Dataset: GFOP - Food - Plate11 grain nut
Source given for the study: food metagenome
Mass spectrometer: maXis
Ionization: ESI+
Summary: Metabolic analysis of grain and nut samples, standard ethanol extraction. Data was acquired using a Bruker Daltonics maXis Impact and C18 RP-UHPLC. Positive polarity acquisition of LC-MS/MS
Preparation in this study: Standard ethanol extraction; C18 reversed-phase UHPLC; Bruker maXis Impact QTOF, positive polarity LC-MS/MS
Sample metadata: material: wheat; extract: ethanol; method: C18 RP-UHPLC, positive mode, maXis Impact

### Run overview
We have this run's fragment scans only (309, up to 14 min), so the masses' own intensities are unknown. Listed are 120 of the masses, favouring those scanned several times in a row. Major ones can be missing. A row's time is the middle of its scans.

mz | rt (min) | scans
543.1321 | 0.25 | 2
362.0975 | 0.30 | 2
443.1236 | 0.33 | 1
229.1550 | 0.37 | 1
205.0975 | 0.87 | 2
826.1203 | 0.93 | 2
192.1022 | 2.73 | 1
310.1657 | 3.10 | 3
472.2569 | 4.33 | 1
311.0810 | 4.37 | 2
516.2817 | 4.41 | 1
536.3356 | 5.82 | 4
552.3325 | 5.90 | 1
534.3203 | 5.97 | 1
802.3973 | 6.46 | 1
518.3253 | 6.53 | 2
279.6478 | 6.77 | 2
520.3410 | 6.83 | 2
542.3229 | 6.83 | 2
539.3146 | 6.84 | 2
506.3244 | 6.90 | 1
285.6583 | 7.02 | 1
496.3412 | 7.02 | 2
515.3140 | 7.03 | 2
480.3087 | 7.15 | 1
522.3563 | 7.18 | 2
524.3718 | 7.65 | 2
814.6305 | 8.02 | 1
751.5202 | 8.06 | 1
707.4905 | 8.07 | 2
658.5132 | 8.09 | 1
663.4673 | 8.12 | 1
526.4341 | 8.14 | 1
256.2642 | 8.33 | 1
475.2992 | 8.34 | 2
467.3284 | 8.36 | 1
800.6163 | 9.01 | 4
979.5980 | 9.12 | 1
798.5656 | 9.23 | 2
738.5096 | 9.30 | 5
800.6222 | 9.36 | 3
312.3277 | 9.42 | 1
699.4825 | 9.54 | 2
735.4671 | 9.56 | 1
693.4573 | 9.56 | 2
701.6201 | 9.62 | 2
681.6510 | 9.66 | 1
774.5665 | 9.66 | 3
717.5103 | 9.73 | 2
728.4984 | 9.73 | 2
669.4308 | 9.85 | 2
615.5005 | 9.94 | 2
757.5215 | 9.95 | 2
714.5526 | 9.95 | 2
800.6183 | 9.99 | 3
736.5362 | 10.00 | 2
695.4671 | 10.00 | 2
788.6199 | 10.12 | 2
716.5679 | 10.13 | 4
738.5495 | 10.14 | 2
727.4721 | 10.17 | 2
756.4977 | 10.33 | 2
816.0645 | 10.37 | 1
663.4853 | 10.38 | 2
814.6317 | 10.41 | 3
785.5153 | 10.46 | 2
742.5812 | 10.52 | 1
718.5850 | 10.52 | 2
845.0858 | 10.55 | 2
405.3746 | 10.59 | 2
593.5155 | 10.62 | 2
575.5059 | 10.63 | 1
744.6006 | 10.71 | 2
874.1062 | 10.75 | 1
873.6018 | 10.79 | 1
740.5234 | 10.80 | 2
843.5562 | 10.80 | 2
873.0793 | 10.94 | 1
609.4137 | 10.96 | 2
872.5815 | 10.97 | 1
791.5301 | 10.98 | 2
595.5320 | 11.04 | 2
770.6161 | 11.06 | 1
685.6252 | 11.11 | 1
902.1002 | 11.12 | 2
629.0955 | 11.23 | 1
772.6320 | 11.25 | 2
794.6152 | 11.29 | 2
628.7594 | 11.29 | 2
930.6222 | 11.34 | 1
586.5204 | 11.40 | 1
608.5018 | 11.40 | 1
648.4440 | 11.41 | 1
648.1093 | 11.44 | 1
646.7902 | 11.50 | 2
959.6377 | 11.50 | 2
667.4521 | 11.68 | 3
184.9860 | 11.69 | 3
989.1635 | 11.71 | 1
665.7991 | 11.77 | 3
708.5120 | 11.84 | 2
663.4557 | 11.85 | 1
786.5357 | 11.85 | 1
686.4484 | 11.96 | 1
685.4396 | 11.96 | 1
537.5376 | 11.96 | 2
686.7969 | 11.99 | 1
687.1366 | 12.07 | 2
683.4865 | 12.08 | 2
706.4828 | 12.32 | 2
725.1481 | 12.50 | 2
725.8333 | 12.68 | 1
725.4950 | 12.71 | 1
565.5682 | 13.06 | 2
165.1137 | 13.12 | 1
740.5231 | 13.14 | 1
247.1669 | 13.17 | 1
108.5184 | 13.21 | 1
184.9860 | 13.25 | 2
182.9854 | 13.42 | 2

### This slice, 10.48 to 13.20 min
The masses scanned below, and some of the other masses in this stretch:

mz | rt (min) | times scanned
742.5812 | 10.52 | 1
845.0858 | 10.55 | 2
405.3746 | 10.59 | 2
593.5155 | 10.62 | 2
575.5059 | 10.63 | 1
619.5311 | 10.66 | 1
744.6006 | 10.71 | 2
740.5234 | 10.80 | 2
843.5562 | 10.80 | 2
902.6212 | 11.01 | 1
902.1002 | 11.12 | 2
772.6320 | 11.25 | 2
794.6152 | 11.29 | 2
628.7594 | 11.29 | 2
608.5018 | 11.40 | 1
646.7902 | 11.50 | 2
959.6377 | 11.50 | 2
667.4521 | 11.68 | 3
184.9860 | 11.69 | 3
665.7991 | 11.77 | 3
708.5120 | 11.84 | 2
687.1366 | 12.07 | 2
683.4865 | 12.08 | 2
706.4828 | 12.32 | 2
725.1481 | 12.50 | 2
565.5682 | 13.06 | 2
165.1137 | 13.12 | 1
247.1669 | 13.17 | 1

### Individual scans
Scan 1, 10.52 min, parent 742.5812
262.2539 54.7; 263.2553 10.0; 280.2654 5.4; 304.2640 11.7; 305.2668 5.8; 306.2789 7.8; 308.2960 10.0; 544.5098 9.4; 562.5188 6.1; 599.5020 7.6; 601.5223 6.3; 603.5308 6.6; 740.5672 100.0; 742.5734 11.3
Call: Ion formula C42H80NO9+; adduct and structure open.

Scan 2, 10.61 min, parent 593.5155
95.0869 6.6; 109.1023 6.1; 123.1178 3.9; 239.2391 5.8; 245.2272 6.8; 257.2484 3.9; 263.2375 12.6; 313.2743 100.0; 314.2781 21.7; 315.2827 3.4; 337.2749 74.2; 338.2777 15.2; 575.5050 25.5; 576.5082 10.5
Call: Best ion formula, uncertain: C37H69O5+.
Peak formulas, by exact mass:
- m/z 95.0869 C7H11+
- m/z 109.1023 C8H13+
- m/z 239.2391 C16H31O+
- m/z 245.2272 C18H29+
- m/z 263.2375 C18H31O+
- m/z 313.2743 C19H37O3+
- m/z 337.2749 C21H37O3+
- m/z 575.5050 C37H67O4+

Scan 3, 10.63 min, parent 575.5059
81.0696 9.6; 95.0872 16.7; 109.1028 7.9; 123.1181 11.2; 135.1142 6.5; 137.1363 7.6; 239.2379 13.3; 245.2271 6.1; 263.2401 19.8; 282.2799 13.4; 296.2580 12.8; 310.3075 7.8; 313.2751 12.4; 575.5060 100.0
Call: Best ion formula, uncertain: C37H67O4+.

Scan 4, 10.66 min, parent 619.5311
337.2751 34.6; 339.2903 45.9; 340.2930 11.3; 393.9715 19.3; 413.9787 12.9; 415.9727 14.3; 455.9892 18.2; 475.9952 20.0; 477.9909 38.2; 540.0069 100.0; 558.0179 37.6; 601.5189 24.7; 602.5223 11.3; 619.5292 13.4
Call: Best ion formula, uncertain: C39H71O5+. Some main peaks are unassigned, so the spectrum may be mixed.

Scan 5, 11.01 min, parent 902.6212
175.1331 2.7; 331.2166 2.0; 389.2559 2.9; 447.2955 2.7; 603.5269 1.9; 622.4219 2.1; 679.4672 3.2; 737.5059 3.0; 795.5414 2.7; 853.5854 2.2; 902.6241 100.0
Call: Best ion formula, uncertain: C48H88NO14+.
Peak formulas, by exact mass:
- m/z 175.1331 C9H19O3+
- m/z 331.2166 C20H29NO3+•
- m/z 389.2559 C20H37O7+
- m/z 447.2955 C33H37N+•
- m/z 603.5269 C38H69NO4+•
- m/z 622.4219 C31H60NO11+
- m/z 679.4672 C35H67O12+
- m/z 737.5059 C38H73O13+
- m/z 902.6241 C48H88NO14+ (precursor)

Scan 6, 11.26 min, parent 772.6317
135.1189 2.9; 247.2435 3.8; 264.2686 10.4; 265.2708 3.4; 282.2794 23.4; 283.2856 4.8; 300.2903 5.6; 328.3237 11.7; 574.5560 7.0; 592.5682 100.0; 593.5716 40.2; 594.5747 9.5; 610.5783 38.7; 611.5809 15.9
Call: Likely formula C44H85NO9 ([M+H]+, ion C44H86NO9+).
Peak formulas, by exact mass:
- m/z 300.2903 C18H38NO2+
- m/z 328.3237 C20H42NO2+
- m/z 592.5682 C38H74NO3+
- m/z 610.5783 C38H76NO4+

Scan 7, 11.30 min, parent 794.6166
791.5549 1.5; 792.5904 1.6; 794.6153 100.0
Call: Comes out with scan 6, and the two masses fit one molecule, C44H85NO9, as [M+H]+ there and [M+Na]+ here. So this ion is probably C44H85NNaO9+.

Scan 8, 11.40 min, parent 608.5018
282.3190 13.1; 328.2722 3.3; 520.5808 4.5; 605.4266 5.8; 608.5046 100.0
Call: Ion formula C38H67NNaO3+; adduct and structure open. Another ion of the same compound would help confirm this.

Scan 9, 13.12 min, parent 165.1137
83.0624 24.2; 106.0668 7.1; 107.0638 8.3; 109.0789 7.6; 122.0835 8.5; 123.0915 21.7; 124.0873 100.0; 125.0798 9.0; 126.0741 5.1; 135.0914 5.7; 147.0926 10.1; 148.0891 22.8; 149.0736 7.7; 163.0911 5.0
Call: Ion formula C8H13N4+; adduct and structure open. This scan alone may not settle the call.
Peak formulas, by exact mass:
- m/z 123.0915 C7H11N2+
- m/z 124.0873 C6H10N3+

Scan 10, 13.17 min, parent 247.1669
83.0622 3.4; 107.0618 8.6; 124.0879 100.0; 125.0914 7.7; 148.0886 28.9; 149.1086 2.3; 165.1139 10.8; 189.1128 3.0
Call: Best ion formula, uncertain: C12H19N6+.
Peak formulas, by exact mass:
- m/z 107.0618 C6H7N2+
- m/z 124.0879 C6H10N3+
- m/z 148.0886 C8H10N3+
- m/z 165.1139 C8H13N4+

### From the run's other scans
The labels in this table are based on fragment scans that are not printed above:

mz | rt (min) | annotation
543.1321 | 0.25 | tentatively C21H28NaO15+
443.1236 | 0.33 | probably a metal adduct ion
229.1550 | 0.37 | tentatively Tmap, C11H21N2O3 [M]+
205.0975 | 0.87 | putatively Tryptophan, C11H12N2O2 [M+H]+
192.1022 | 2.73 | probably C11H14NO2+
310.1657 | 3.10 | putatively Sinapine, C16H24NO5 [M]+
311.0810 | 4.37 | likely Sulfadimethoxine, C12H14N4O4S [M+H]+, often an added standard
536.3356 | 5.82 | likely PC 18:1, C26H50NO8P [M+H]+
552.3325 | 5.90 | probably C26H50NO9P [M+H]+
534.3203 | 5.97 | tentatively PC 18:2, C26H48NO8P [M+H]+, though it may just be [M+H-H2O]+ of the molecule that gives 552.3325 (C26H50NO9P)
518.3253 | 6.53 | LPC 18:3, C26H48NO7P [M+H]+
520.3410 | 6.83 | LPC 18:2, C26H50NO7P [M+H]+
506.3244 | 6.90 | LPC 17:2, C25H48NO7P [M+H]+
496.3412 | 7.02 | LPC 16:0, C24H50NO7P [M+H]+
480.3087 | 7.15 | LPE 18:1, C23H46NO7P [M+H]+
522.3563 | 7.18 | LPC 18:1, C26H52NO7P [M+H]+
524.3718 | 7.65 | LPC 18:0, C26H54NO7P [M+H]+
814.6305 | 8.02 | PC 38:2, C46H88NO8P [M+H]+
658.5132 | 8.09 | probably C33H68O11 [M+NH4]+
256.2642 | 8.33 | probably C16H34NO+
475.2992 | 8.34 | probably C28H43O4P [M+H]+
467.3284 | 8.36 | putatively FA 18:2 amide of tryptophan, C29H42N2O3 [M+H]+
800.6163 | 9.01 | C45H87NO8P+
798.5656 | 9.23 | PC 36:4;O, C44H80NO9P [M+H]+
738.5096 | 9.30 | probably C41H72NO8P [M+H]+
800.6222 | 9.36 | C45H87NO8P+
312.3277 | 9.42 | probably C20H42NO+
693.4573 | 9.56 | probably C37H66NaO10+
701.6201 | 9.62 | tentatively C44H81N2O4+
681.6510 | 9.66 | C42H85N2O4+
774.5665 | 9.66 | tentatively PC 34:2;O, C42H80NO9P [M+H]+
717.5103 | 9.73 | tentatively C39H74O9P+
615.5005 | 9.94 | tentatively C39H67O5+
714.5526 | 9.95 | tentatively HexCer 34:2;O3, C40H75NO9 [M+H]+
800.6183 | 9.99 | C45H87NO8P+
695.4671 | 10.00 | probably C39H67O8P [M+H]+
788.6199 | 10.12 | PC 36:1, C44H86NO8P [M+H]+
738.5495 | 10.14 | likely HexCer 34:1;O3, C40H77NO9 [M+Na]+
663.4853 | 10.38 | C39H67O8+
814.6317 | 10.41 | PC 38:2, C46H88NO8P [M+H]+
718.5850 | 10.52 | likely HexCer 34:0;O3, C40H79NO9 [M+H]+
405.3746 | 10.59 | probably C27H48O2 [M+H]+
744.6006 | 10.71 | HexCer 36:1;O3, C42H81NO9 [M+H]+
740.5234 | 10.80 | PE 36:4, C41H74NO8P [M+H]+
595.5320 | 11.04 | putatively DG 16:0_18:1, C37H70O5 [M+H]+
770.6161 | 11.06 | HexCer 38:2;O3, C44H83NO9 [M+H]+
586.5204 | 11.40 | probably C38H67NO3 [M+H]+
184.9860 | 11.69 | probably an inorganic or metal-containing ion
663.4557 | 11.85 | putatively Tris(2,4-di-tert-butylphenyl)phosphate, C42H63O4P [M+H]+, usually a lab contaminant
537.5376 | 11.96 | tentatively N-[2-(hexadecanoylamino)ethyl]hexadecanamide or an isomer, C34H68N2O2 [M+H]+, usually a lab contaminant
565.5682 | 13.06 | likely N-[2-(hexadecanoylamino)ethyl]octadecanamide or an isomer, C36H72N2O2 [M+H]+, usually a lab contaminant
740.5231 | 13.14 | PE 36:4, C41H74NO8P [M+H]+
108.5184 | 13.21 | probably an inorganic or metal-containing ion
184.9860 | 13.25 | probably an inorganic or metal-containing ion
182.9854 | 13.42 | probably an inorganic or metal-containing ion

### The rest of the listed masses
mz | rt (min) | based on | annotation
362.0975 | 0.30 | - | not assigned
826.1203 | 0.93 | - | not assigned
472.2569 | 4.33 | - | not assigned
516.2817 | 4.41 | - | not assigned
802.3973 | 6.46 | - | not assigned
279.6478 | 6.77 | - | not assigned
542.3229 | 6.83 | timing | probably [M+Na]+ of the molecule that gives 520.3410 (LPC 18:2)
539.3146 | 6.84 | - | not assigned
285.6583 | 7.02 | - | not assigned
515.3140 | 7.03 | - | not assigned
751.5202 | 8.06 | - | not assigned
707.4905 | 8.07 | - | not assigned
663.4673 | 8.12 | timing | probably [M+Na]+ of the molecule that gives 658.5132 (C33H68O11)
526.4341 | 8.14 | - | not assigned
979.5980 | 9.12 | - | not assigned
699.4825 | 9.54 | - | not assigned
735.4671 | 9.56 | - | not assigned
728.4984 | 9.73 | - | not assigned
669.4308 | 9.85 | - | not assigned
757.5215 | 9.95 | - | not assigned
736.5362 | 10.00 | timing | probably [M+Na]+ of the molecule that gives 714.5526 (tentatively HexCer 34:2;O3)
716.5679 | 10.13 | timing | probably [M+H]+ of the molecule that gives 738.5495 (likely HexCer 34:1;O3)
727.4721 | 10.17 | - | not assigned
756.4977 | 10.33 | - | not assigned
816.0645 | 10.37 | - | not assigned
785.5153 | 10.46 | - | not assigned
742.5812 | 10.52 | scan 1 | probably C42H80NO9+
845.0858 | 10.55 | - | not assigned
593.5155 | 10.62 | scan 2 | tentatively C37H69O5+
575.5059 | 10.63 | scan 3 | tentatively C37H67O4+
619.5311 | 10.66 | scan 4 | tentatively C39H71O5+ (the spectrum may be mixed)
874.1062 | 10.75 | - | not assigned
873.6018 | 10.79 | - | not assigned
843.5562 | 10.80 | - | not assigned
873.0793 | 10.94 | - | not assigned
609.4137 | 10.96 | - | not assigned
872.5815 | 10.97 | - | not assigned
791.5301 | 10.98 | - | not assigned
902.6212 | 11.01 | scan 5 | tentatively C48H88NO14+
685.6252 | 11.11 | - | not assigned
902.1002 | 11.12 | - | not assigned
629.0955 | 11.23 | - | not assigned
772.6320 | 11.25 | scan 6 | probably C44H85NO9 [M+H]+
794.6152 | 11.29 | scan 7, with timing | probably [M+Na]+ of the molecule that gives 772.6320 (C44H85NO9)
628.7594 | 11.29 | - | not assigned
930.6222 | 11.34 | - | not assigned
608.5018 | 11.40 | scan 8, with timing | probably [M+Na]+ of the molecule that gives 586.5204 (C38H67NO3)
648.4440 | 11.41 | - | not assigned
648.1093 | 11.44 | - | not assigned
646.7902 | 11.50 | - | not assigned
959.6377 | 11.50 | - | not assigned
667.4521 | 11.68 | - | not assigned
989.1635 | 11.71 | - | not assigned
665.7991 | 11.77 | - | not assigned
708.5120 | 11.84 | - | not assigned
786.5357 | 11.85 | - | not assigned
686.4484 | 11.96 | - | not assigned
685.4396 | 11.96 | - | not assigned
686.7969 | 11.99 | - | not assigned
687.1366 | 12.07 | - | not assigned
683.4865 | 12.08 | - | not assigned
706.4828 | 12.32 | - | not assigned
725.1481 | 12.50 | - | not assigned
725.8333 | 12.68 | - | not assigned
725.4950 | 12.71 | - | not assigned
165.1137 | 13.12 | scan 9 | probably C8H13N4+
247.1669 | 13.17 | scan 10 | tentatively C12H19N6+

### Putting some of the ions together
- At 6.83 min, 2 masses probably come from one molecule, LPC 18:2 (C26H50NO7P): 520.3410 [M+H]+ and 542.3229 [M+Na]+.
- At 8.09 min, 2 masses probably come from one molecule, C33H68O11: 658.5132 [M+NH4]+ and 663.4673 [M+Na]+.
- At 9.95 min, 2 masses probably come from one molecule, tentatively HexCer 34:2;O3 (C40H75NO9): 714.5526 [M+H]+ and 736.5362 [M+Na]+.
- At 10.14 min, 2 masses probably come from one molecule, likely HexCer 34:1;O3 (C40H77NO9): 738.5495 [M+Na]+ and 716.5679 [M+H]+.
- At 11.25 min, 2 masses probably come from one molecule, C44H85NO9: 772.6320 [M+H]+ and 794.6152 [M+Na]+.
- At 11.40 min, 2 masses probably come from one molecule, C38H67NO3: 586.5204 [M+H]+ and 608.5018 [M+Na]+.